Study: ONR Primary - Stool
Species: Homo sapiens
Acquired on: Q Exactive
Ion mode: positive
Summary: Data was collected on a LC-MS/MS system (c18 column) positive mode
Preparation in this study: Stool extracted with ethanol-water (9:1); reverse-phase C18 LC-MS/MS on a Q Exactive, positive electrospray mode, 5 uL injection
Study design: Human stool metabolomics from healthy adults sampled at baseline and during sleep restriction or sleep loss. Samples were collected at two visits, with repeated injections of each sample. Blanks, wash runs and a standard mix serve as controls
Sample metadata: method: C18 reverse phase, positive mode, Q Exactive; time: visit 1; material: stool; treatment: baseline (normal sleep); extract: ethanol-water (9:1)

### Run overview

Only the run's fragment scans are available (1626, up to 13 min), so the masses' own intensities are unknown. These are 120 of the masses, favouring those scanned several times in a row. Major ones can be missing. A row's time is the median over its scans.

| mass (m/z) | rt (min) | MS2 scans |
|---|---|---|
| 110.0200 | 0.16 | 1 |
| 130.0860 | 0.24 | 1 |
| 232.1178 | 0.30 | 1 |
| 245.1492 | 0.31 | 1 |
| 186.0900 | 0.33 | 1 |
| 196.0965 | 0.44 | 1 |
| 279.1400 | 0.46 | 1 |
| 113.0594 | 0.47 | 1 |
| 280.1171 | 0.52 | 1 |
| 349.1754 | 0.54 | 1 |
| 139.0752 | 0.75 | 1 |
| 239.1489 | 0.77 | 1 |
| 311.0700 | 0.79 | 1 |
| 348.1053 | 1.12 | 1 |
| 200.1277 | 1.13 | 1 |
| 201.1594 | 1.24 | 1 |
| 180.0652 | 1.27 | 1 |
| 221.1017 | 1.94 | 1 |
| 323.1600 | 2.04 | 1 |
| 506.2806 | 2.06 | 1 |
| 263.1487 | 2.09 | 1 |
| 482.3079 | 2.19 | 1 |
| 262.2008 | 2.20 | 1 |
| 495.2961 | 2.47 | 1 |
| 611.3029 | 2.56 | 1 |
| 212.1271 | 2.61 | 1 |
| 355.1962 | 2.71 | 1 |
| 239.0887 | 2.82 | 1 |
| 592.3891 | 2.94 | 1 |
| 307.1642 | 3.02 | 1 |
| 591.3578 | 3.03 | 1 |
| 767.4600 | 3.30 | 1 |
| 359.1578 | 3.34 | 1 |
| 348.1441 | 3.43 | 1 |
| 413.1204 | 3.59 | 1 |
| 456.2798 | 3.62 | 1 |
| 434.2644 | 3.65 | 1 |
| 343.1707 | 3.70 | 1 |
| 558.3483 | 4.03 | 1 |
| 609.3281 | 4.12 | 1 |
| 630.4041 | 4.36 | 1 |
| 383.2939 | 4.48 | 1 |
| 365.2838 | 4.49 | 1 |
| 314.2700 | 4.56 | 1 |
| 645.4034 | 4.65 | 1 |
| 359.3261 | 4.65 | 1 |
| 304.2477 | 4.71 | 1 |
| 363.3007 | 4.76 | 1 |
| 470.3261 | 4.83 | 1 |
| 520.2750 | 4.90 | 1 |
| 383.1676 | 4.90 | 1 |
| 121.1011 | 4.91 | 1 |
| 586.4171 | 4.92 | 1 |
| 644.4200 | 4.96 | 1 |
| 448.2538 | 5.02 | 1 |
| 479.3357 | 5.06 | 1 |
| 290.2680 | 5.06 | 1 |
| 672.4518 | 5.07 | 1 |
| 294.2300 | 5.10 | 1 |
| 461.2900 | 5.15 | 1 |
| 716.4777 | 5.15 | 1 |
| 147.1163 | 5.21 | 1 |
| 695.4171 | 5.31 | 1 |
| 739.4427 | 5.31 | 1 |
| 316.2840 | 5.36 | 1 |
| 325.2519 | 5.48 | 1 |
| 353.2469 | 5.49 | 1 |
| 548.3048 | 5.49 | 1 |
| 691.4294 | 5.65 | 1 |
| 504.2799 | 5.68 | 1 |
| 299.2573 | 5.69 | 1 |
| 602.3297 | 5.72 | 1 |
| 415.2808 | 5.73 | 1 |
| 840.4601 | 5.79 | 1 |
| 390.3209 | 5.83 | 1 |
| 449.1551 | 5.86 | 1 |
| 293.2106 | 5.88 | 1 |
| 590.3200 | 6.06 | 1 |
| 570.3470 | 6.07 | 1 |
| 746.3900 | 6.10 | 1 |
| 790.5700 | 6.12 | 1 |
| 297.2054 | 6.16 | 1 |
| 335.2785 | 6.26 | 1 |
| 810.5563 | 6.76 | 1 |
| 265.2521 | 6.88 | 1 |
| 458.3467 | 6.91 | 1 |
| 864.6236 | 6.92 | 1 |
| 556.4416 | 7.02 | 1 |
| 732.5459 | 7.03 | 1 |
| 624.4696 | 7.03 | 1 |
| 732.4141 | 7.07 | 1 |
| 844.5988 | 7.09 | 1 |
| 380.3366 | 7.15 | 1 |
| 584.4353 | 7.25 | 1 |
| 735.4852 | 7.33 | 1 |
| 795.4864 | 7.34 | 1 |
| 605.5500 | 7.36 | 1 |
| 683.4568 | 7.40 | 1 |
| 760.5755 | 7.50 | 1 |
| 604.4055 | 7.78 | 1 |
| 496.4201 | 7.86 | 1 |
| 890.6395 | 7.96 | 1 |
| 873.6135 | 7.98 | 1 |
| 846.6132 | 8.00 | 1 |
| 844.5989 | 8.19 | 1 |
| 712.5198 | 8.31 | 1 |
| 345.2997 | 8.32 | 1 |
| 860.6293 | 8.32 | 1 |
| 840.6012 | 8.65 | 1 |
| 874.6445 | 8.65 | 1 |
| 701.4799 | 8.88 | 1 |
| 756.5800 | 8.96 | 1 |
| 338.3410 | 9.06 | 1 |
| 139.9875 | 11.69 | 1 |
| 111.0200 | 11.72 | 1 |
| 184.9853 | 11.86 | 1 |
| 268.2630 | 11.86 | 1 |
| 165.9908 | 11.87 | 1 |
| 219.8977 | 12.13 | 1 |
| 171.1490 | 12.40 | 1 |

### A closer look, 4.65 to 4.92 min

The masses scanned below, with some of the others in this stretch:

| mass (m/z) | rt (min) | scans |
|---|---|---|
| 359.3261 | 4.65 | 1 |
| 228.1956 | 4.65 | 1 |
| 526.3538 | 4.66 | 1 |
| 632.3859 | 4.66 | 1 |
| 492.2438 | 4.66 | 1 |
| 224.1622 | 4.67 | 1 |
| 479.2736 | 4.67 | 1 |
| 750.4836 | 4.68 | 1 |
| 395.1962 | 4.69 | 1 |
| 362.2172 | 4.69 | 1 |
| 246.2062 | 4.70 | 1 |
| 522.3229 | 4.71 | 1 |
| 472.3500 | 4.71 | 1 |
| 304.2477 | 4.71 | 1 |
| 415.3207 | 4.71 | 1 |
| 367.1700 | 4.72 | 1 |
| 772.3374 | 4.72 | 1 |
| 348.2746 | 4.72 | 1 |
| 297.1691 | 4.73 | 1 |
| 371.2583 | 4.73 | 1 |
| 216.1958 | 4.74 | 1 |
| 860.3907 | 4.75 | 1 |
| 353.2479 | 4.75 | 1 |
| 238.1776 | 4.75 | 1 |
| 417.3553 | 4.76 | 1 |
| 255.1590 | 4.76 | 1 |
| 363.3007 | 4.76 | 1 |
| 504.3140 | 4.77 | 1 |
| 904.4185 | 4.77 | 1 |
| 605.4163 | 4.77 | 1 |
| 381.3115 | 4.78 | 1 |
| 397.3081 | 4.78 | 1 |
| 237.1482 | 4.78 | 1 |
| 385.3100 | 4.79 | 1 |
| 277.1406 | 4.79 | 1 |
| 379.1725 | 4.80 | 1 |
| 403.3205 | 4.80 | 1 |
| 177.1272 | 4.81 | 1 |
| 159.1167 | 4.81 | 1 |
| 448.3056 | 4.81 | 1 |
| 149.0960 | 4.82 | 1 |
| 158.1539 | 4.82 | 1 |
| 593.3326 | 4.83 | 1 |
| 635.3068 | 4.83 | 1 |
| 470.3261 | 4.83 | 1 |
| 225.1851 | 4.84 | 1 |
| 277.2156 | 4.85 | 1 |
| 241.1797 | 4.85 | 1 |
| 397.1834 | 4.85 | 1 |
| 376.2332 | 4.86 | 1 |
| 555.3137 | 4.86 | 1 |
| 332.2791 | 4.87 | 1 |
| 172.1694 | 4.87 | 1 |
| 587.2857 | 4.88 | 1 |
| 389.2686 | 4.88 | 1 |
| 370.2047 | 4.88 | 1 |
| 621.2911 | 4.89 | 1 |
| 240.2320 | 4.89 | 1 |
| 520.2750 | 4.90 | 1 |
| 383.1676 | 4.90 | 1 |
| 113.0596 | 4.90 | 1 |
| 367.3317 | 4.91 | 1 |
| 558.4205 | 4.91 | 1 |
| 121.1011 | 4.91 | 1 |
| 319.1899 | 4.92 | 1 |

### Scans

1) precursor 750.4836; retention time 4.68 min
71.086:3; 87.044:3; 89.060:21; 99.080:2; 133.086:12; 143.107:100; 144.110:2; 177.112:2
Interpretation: Likely formula C34H68O16 ([M+NH4]+, ion C34H72NO16+). Confidence 0.89.
Annotated peaks:
  89.060: C4H9O2+
  143.107: C8H15O2+
Structure candidates for C34H68O16 [M+NH4]+, most likely first:
  0.20 CCCCCC(=O)OCCOCCOCCOCCOCCOCCOCCOCCOCCOCCOCCOCCOCCOCCO (in silico)
  0.80 none of these

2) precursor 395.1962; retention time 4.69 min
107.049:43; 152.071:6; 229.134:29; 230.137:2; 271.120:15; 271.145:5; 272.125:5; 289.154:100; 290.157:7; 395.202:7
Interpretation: Likely formula C23H26N2O4 ([M+H]+, ion C23H27N2O4+). Confidence 0.97.
Annotated peaks:
  107.049: C7H7O+
  152.071: C8H10NO2+
  229.134: C14H17N2O+
  271.120: C16H17NO3+•
  271.145: C16H19N2O2+
  289.154: C16H21N2O3+

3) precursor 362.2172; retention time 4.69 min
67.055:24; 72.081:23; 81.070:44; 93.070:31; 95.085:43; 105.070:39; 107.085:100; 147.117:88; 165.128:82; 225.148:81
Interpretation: Ion formula C17H32NO7+; adduct and structure open. Confidence 0.99. Likely class: Carboxylic acids and derivatives.
Annotated peaks:
  67.055: C5H7+
  81.070: C6H9+
  93.070: C7H9+
  95.085: C7H11+
  105.070: C8H9+
  107.085: C8H11+
  147.117: C11H15+
  165.128: C11H17O+
  225.148: C13H21O3+

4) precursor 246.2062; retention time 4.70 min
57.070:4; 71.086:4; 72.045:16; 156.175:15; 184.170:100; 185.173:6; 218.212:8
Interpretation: Likely formula C13H27NO3 ([M+H]+, ion C13H28NO3+). Confidence 0.99.
Annotated peaks:
  57.070: C4H9+
  72.045: C3H6NO+
  156.175: C10H22N+ (loss of C3H6O3)
  184.170: C11H22NO+ (loss of C2H6O2)
  218.212: C12H28NO2+ (loss of CO)
Structure candidates for C13H27NO3 [M+H]+, most likely first:
  0.14 CCCCCCCCN(C=O)CCOCCO (in silico)
  0.08 N-[2-(2-hydroxyethoxy)ethyl]nonanamide, CCCCCCCCC(=O)NCCOCCO
  0.78 none of these

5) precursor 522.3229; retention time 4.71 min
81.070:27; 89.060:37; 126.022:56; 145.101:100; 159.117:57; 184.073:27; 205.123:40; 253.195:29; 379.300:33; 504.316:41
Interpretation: Ion formula C29H48NO5S+; adduct and structure open. Confidence 0.97. Likely class: Steroids and steroid derivatives.
Annotated peaks:
  81.070: C6H9+
  126.022: C2H8NO3S+
  145.101: C11H13+
  159.117: C12H15+
  205.123: C13H17O2+
  253.195: C19H25+
  379.300: C27H39O+

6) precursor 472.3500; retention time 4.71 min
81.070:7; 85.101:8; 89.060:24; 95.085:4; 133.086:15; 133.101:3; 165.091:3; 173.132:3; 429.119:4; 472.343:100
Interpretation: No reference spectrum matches. No formula scored well. Low-mass fragments fit 173.132 C13H17+, 165.091 C10H13O2+, 95.085 C7H11+, 89.060 C4H9O2+, 85.101 C6H13+, 81.070 C6H9+. Possible markers: 89.060 (polyethylene glycol unit).

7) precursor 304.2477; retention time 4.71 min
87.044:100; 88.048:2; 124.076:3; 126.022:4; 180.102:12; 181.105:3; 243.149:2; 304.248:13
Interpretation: Ion formula probably C16H34NO4+. Confidence 0.83.
Annotated peaks:
  87.044: C4H7O2+
  304.248: precursor

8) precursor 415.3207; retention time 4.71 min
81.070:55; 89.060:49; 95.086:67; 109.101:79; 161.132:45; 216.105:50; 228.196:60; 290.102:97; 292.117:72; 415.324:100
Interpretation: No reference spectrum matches. No formula scored well. Low-mass fragments fit 161.132 C12H17+, 109.101 C8H13+, 95.086 C7H11+, 89.060 C4H9O2+, 81.070 C6H9+. Possible markers: 89.060 (polyethylene glycol unit).

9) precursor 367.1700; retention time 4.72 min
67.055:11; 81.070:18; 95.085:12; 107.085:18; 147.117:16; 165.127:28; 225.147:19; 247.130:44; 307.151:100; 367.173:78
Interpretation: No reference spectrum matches. No formula scored well. Low-mass fragments fit 165.127 C11H17O+, 147.117 C11H15+, 107.085 C8H11+, 95.085 C7H11+, 81.070 C6H9+, 67.055 C5H7+.

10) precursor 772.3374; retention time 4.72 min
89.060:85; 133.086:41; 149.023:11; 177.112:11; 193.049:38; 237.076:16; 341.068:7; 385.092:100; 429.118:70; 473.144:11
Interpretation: Likely formula C36H50O17 ([M+NH4]+, ion C36H54NO17+). Confidence 0.75.
Annotated peaks:
  89.060: C4H9O2+
  149.023: C8H5O3+
  177.112: C8H17O4+
  193.049: C10H9O4+
  237.076: C12H13O5+
  385.092: C20H17O8+

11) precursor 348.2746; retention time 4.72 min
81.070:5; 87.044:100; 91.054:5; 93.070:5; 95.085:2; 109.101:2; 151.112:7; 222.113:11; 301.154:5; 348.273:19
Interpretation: Ion formula probably C18H38NO5+. Confidence 0.58.
Annotated peaks:
  81.070: C6H9+
  87.044: C4H7O2+
  91.054: C7H7+
  93.070: C7H9+
  151.112: C10H15O+
  348.273: precursor

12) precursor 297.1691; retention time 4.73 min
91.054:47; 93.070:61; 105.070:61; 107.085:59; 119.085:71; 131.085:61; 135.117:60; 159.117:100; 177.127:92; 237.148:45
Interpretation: Ion formula probably C16H25O5+. The call may need more than this one scan. Confidence 0.56.
Annotated peaks:
  91.054: C7H7+
  93.070: C7H9+
  105.070: C8H9+
  107.085: C8H11+
  119.085: C9H11+
  131.085: C10H11+
  135.117: C10H15+
  159.117: C12H15+
  177.127: C12H17O+
  237.148: C14H21O3+ (loss of C2H4O2)

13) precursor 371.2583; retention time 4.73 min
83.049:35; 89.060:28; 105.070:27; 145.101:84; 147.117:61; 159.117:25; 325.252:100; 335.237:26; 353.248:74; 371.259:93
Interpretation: Ion formula C24H35O3+; adduct and structure open. Confidence 1.00. Likely class: Steroids and steroid derivatives.
Annotated peaks:
  83.049: C5H7O+
  105.070: C8H9+
  145.101: C11H13+
  147.117: C11H15+
  159.117: C12H15+
  325.252: C23H33O+ (loss of CH2O2)
  335.237: C24H31O+ (loss of 2 H2O)
  353.248: C24H33O2+ (loss of H2O)
  371.259: precursor
Structure candidates, most likely first:
  0.21 3,12-Diketocholanic acid, CC(CCC(=O)O)C1CCC2C3CCC4CC(=O)CCC4(C)C3CC(=O)C12C as [M+H-H2O]+
  0.03 3-alpha-7-beta-12-keto, CC(CCC(=O)O)C1CCC2C3C(O)CC4CC(O)CCC4(C)C3CC(=O)C12C as [M+H-2H2O]+
  0.76 none of these

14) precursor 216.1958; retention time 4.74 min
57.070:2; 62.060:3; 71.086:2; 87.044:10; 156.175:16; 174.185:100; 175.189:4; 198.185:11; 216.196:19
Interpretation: Ion formula C12H26NO2+; adduct and structure open. Confidence 1.00. Likely class: Carboxylic acids and derivatives.
Annotated peaks:
  87.044: C4H7O2+
  156.175: C10H22N+ (loss of C2H4O2)
  174.185: C10H24NO+ (loss of C2H2O)
  198.185: C12H24NO+ (loss of H2O)
  216.196: precursor

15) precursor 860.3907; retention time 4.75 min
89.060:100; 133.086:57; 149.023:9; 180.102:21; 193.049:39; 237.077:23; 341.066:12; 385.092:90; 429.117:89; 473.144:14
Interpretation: Ion formula probably C40H62NO19+. Confidence 0.80.
Annotated peaks:
  89.060: C4H9O2+
  149.023: C8H5O3+
  180.102: C10H14NO2+
  193.049: C10H9O4+
  341.066: C18H13O7+
  385.092: C20H17O8+
  429.117: C22H21O9+
  473.144: C24H25O10+

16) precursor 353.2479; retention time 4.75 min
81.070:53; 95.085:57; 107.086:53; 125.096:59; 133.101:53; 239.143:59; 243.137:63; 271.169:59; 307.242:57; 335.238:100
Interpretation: Ion formula C24H33O2+; adduct and structure open. Confidence 1.00.
Annotated peaks:
  81.070: C6H9+
  95.085: C7H11+
  107.086: C8H11+
  125.096: C8H13O+
  239.143: C17H19O+
  243.137: C16H19O2+
  271.169: C18H23O2+ (loss of C6H10)
  307.242: C23H31+ (loss of CH2O2)
  335.238: C24H31O+ (loss of H2O)

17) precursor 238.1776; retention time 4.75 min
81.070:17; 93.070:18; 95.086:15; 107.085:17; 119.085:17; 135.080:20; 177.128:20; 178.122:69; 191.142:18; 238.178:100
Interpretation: Ion formula C12H25NNaO2+; adduct and structure open. This ion alone may not settle the call.

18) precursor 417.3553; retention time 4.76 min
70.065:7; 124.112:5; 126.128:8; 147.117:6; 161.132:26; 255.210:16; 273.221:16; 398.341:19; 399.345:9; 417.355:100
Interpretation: Tentatively Tomatidine, CC1CCC2(NC1)OC1CC3C4CCC5CC(O)CCC5(C)C4CCC3(C)C1C2C or a related isomer (C27H45NO2, [M+H]+). What was isolated is the M+1 isotope of that ion. Confidence 0.65.

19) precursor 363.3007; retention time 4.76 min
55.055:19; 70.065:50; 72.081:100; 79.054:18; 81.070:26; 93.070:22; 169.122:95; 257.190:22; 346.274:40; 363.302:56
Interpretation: Ion formula probably C22H39N2O2+. Confidence 0.76.
Annotated peaks:
  55.055: C4H7+
  70.065: C4H8N+
  72.081: C4H10N+
  79.054: C6H7+
  81.070: C6H9+
  93.070: C7H9+
  169.122: C10H17O2+
  346.274: C22H36NO2+ (loss of NH3)
  363.302: precursor

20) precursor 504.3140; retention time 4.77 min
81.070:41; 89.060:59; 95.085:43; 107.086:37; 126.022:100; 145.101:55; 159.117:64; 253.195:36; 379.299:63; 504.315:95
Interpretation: Ion formula C29H46NO4S+; adduct and structure open. This ion alone may not settle the call. Confidence 0.90.
Annotated peaks:
  81.070: C6H9+
  95.085: C7H11+
  107.086: C8H11+
  126.022: C2H8NO3S+
  145.101: C11H13+
  159.117: C12H15+
  253.195: C19H25+
  379.299: C27H39O+
  504.315: precursor

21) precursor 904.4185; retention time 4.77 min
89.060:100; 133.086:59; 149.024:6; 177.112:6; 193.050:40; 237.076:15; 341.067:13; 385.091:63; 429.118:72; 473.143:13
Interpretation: Likely formula C42H62O20 ([M+NH4]+, ion C42H66NO20+). Confidence 0.82. Likely class: Benzene and substituted derivatives.
Annotated peaks:
  89.060: C4H9O2+
  149.024: C8H5O3+
  177.112: C8H17O4+
  193.050: C10H9O4+
  237.076: C12H13O5+
  341.067: C18H13O7+
  385.091: C20H17O8+
  429.118: C22H21O9+
  473.143: C24H25O10+
Structure candidates for C42H62O20 [M+NH4]+, most likely first:
  0.06 O=C(OCCOCCOCCOCCOCCOCCO)c1ccc(C(=O)OCCOC(=O)c2ccc(C(=O)OCCOCCOCCOCCOCCOCCO)cc2)cc1 (in silico)
  0.04 O=C(OCCOCCOCCOCCOCCOCCO)c1cccc(C(=O)OCCOC(=O)c2cccc(C(=O)OCCOCCOCCOCCOCCOCCO)c2)c1 (in silico)
  0.90 none of these

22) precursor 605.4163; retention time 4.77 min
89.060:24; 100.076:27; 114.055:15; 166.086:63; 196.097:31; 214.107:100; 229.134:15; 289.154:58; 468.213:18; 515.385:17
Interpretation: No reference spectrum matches. Ranked ion formulas (unconfirmed): C34H57N2O7+ 0.13. Low-mass fragments fit 166.086 C9H12NO2+, 114.055 C5H8NO2+, 100.076 C5H10NO+, 89.060 C4H9O2+. Possible markers: 89.060 (polyethylene glycol unit).

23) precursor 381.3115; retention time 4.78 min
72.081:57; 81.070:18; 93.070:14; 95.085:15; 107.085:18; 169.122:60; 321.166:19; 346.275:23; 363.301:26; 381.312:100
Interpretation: Likely formula C22H40N2O3 ([M+H]+, ion C22H41N2O3+). A better scan would help confirm this. Confidence 0.85.
Annotated peaks:
  72.081: C4H10N+
  81.070: C6H9+
  93.070: C7H9+
  95.085: C7H11+
  107.085: C8H11+
  169.122: C10H17O2+
  363.301: C22H39N2O2+ (loss of H2O)
  381.312: precursor

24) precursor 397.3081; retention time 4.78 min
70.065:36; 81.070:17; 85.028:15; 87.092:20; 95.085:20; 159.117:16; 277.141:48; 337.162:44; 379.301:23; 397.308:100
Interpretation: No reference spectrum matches. No formula scored well. Low-mass fragments fit 159.117 C12H15+, 95.085 C7H11+, 87.092 C4H11N2+, 85.028 C4H5O2+, 81.070 C6H9+, 70.065 C4H8N+. Possible markers: 70.065 (proline immonium).

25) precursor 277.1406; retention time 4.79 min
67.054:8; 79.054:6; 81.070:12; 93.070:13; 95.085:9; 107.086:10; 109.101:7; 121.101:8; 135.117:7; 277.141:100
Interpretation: Likely formula C14H22O4 ([M+Na]+, ion C14H22NaO4+). Confidence 0.89.
Annotated peaks:
  67.054: C5H7+
  79.054: C6H7+
  81.070: C6H9+
  93.070: C7H9+
  95.085: C7H11+
  107.086: C8H11+
  109.101: C8H13+
  121.101: C9H13+
  135.117: C10H15+
  277.141: precursor

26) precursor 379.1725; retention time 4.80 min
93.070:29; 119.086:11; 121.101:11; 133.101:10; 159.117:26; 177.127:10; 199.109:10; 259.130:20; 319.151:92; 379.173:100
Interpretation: Likely formula C18H28O7 ([M+Na]+, ion C18H28NaO7+). Confidence 0.97.
Annotated peaks:
  93.070: C7H9+
  119.086: C9H11+
  121.101: C9H13+
  159.117: C12H15+
  177.127: C12H17O+
  199.109: C12H16NaO+
  259.130: C14H20NaO3+
  319.151: C16H24NaO5+ (loss of C2H4O2)
  379.173: precursor

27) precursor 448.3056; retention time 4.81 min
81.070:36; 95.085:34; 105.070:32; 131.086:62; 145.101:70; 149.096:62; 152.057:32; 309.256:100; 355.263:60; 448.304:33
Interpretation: Ion formula probably C26H42NO5+. The call may need more than this one scan. Confidence 0.60.
Annotated peaks:
  81.070: C6H9+
  95.085: C7H11+
  105.070: C8H9+
  131.086: C10H11+
  145.101: C11H13+
  149.096: C10H13O+
  309.256: C23H33+
  355.263: C24H35O2+ (loss of C2H7NO3)
  448.304: precursor

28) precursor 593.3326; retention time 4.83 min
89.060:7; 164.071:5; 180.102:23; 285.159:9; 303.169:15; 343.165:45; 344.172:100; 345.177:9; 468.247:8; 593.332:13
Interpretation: Likely formula C33H44N4O6 ([M+H]+, ion C33H45N4O6+). Confidence 0.99. Likely class: Tetrapyrroles and derivatives.
Annotated peaks:
  164.071: C9H10NO2+
  180.102: C10H14NO2+
  285.159: C17H21N2O2+
  303.169: C17H23N2O3+
  343.165: C19H23N2O4+
  344.172: C19H24N2O4+•
  593.332: precursor
Structure candidates for C33H44N4O6 [M+H]+, most likely first:
  0.54 Urobilinogen, CCC1=C(C)C(Cc2[nH]c(Cc3[nH]c(CC4NC(=O)C(C)=C4CC)c(C)c3CCC(=O)O)c(CCC(=O)O)c2C)NC1=O
  0.05 CCC=C(C)C(Cc1[nH]c(C=C2N=C(CC3NC(=O)C(C)=C3CC)C(C)=C2CCC(=O)O)c(CCC(=O)O)c1C)NC=O
  0.41 none of these

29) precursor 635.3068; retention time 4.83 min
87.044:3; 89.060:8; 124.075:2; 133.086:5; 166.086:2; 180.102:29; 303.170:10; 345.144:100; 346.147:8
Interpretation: Likely formula C34H42N4O8 ([M+H]+, ion C34H43N4O8+). Confidence 0.86. Likely class: Tetrapyrroles and derivatives.
Annotated peaks:
  180.102: C10H14NO2+
  303.170: C17H23N2O3+
  345.144: C18H21N2O5+

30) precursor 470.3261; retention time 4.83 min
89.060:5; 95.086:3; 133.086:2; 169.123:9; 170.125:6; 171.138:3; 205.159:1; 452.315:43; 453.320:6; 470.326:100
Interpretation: Ion C29H44NO4+; neutral C29H43NO4, RDBE 9; structure open.
Annotated peaks:
  95.086: C7H11+
  169.123: C10H17O2+
  171.138: C10H19O2+
  452.315: C29H42NO3+ (loss of H2O)
  470.326: precursor

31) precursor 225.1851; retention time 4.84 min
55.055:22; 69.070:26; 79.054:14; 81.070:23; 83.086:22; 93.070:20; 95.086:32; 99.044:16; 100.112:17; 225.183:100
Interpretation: Ion formula C14H25O2+; adduct and structure open. Confidence 1.00.
Annotated peaks:
  55.055: C4H7+
  69.070: C5H9+
  79.054: C6H7+
  81.070: C6H9+
  83.086: C6H11+
  93.070: C7H9+
  95.086: C7H11+
  99.044: C5H7O2+
  225.183: precursor

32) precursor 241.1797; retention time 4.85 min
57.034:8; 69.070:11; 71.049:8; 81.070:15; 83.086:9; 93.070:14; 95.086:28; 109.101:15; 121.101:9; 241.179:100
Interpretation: Ion formula C14H25O3+; adduct and structure open. Confidence 0.99.
Annotated peaks:
  57.034: C3H5O+
  69.070: C5H9+
  71.049: C4H7O+
  81.070: C6H9+
  83.086: C6H11+
  93.070: C7H9+
  95.086: C7H11+
  109.101: C8H13+
  121.101: C9H13+
  241.179: precursor

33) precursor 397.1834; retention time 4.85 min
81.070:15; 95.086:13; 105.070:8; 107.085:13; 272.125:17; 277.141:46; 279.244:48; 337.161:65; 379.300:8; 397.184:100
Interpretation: Ion formula probably C18H30NaO8+. A better scan would help confirm this. Confidence 0.64.
Annotated peaks:
  81.070: C6H9+
  95.086: C7H11+
  105.070: C8H9+
  107.085: C8H11+
  272.125: C13H20O6+•
  277.141: C14H22NaO4+
  337.161: C16H26NaO6+ (loss of C2H4O2)
  397.184: precursor

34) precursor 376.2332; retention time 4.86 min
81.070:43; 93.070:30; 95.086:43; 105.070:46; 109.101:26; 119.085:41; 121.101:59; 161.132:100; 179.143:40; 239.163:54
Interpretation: Ion formula C18H34NO7+; adduct and structure open. Confidence 1.00.
Annotated peaks:
  81.070: C6H9+
  93.070: C7H9+
  95.086: C7H11+
  105.070: C8H9+
  109.101: C8H13+
  119.085: C9H11+
  121.101: C9H13+
  161.132: C12H17+
  179.143: C12H19O+
  239.163: C14H23O3+

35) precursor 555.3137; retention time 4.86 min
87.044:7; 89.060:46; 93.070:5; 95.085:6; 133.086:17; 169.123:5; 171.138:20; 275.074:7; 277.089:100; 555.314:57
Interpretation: Likely formula C27H48O10 ([M+Na]+, ion C27H48NaO10+). A better scan would help confirm this. Confidence 0.75.
Annotated peaks:
  87.044: C4H7O2+
  89.060: C4H9O2+
  93.070: C7H9+
  95.085: C7H11+
  169.123: C10H17O2+
  171.138: C10H19O2+
  275.074: C9H16NaO8+
  277.089: C9H18NaO8+
  555.314: precursor

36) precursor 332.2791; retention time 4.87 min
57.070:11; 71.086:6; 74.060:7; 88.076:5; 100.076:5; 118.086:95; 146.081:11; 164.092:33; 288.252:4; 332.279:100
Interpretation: Ion formula C18H38NO4+; adduct and structure open. Confidence 0.99. Likely class: Carboxylic acids and derivatives.
Annotated peaks:
  57.070: C4H9+
  71.086: C5H11+
  74.060: C3H8NO+
  88.076: C4H10NO+
  100.076: C5H10NO+
  118.086: C5H12NO2+
  146.081: C6H12NO3+
  164.092: C6H14NO4+
  332.279: precursor

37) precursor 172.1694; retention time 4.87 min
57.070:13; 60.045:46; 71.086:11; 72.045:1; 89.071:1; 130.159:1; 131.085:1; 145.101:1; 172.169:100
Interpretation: Likely formula C10H21NO ([M+H]+, ion C10H22NO+). Confidence 0.95.
Annotated peaks:
  57.070: C4H9+
  60.045: C2H6NO+
  71.086: C5H11+
  172.169: precursor
Structure candidates for C10H21NO [M+H]+, most likely first:
  0.10 N-octan-3-ylacetamide, CCCCCC(CC)NC(C)=O
  0.90 none of these

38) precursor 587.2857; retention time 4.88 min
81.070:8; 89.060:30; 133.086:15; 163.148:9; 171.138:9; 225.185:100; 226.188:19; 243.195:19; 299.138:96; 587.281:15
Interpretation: Ion formula probably C33H39N4O6+. Confidence 0.83. Likely class: Tetrapyrroles and derivatives.
Annotated peaks:
  81.070: C6H9+
  163.148: C12H19+
  171.138: C10H19O2+
  225.185: C14H25O2+
  243.195: C14H27O3+
  299.138: C17H19N2O3+
  587.281: precursor

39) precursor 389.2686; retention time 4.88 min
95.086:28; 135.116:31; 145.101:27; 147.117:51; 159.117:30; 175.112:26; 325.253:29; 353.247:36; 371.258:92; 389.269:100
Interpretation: Likely formula C24H36O4 ([M+H]+, ion C24H37O4+). Confidence 0.72. Likely class: Steroids and steroid derivatives.
Annotated peaks:
  95.086: C7H11+
  135.116: C10H15+
  145.101: C11H13+
  147.117: C11H15+
  159.117: C12H15+
  175.112: C12H15O+
  325.253: C23H33O+ (loss of CH2O2 + H2O)
  353.247: C24H33O2+ (loss of 2 H2O)
  371.258: C24H35O3+ (loss of H2O)
  389.269: precursor
Structure candidates for C24H36O4 [M+H]+, most likely first:
  0.07 3,6-Diketocholanic acid, CC(CCC(=O)O)C1CCC2C3CC(=O)C4CC(=O)CCC4(C)C3CCC12C
  0.05 3beta-Hydroxy-7-oxochol-5-en-24-oic Acid, CC(CCC(=O)O)C1CCC2C3C(=O)C=C4CC(O)CCC4(C)C3CCC12C
  0.04 3beta-Hydroxy-11-oxo-5beta-chol-8-en-24-oic Acid, CC(CCC(=O)O)C1CCC2C3=C(C(=O)CC21C)C1(C)CCC(O)CC1CC3
  0.84 none of these

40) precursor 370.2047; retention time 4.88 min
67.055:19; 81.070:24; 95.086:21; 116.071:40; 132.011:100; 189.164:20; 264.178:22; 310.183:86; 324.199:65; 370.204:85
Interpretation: Likely formula C19H31NO4S ([M+H]+, ion C19H32NO4S+). Confidence 0.88. Likely class: Carboxylic acids and derivatives.
Annotated peaks:
  67.055: C5H7+
  81.070: C6H9+
  95.086: C7H11+
  116.071: C5H10NO2+
  132.011: C4H6NO2S+
  189.164: C14H21+
  264.178: C16H26NS+
  310.183: C17H28NO2S+ (loss of C2H4O2)
  324.199: C18H30NO2S+ (loss of CH2O2)
  370.204: precursor

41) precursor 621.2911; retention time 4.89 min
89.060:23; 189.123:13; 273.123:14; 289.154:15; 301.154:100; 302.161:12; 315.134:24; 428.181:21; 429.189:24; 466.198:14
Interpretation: Likely formula C33H40N4O8 ([M+H]+, ion C33H41N4O8+). Confidence 0.95. Likely class: Tetrapyrroles and derivatives.
Annotated peaks:
  189.123: C8H17N2O3+
  273.123: C15H17N2O3+
  289.154: C16H21N2O3+
  301.154: C17H21N2O3+
  302.161: C14H24NO6+
  315.134: C17H19N2O4+
  428.181: C22H26N3O6+
  429.189: C22H27N3O6+•

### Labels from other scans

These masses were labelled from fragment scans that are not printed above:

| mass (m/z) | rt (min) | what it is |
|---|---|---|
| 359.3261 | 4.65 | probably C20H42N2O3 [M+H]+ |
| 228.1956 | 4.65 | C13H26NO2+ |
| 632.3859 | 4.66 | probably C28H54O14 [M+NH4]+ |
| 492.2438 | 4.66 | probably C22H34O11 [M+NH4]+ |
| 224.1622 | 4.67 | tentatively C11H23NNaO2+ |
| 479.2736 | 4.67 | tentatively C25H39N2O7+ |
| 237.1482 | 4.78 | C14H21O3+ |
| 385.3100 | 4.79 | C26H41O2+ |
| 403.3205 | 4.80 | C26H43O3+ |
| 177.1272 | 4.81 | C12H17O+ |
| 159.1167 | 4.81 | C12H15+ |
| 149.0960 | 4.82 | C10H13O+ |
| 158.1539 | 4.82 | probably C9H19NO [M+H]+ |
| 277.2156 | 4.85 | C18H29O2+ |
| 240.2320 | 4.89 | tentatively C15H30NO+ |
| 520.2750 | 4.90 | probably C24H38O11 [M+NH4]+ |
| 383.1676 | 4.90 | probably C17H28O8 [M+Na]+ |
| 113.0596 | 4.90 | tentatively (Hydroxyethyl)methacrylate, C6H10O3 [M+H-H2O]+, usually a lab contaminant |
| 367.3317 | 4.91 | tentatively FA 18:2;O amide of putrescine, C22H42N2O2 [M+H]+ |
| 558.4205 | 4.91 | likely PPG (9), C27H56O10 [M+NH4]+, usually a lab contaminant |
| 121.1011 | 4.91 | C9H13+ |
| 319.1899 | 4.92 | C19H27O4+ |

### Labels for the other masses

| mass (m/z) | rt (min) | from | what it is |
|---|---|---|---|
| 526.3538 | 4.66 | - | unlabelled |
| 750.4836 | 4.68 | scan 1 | probably C34H68O16 [M+NH4]+ |
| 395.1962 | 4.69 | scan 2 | probably C23H26N2O4 [M+H]+ |
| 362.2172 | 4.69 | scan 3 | C17H32NO7+ |
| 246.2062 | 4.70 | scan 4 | probably C13H27NO3 [M+H]+ |
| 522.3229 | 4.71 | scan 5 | C29H48NO5S+ |
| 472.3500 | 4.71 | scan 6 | unlabelled |
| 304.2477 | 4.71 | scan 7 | tentatively C16H34NO4+ |
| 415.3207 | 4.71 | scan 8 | unlabelled |
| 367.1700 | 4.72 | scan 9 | unlabelled |
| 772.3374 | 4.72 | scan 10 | probably C36H50O17 [M+NH4]+ |
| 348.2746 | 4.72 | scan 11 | tentatively C18H38NO5+ |
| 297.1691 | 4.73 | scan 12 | tentatively C16H25O5+ |
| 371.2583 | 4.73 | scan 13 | C24H35O3+ |
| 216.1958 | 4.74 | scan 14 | C12H26NO2+ |
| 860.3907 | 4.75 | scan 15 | tentatively C40H62NO19+ |
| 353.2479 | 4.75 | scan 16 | C24H33O2+ |
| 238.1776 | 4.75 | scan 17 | probably C12H25NNaO2+ |
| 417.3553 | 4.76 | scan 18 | perhaps an isotope peak of C27H46NO2+ |
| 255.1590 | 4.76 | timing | probably [M+H]+ of the molecule that gives 277.1406 (C14H22O4) |
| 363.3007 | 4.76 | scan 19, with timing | probably [M+H-H2O]+ of the molecule that gives 381.3115 (C22H40N2O3) |
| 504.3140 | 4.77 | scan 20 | probably C29H46NO4S+ |
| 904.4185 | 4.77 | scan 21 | probably C42H62O20 [M+NH4]+ |
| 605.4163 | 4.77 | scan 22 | unlabelled |
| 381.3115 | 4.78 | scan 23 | probably C22H40N2O3 [M+H]+ |
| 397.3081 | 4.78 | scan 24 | unlabelled |
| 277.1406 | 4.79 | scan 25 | probably C14H22O4 [M+Na]+ |
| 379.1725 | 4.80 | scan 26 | probably C18H28O7 [M+Na]+ |
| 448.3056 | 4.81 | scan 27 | tentatively C26H42NO5+ |
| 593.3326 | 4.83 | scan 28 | probably C33H44N4O6 [M+H]+ |
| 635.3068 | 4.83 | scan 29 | probably C34H42N4O8 [M+H]+ |
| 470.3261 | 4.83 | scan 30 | C29H44NO4+ |
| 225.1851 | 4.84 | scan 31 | C14H25O2+ |
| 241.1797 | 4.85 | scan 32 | C14H25O3+ |
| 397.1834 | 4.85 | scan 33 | tentatively C18H30NaO8+ |
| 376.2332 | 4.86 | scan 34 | C18H34NO7+ |
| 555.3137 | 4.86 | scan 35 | probably C27H48O10 [M+Na]+ |
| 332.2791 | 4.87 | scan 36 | C18H38NO4+ |
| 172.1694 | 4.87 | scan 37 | probably C10H21NO [M+H]+ |
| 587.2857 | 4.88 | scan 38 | tentatively C33H39N4O6+ |
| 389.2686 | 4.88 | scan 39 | probably C24H36O4 [M+H]+ |
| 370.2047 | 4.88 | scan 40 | probably C19H31NO4S [M+H]+ |
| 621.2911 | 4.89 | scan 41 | probably C33H40N4O8 [M+H]+ |

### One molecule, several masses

- At 4.78 min, 2 masses probably come from one molecule, C22H40N2O3: 381.3115 [M+H]+ and 363.3007 [M+H-H2O]+.
- At 4.79 min, 2 masses probably come from one molecule, C14H22O4: 277.1406 [M+Na]+ and 255.1590 [M+H]+.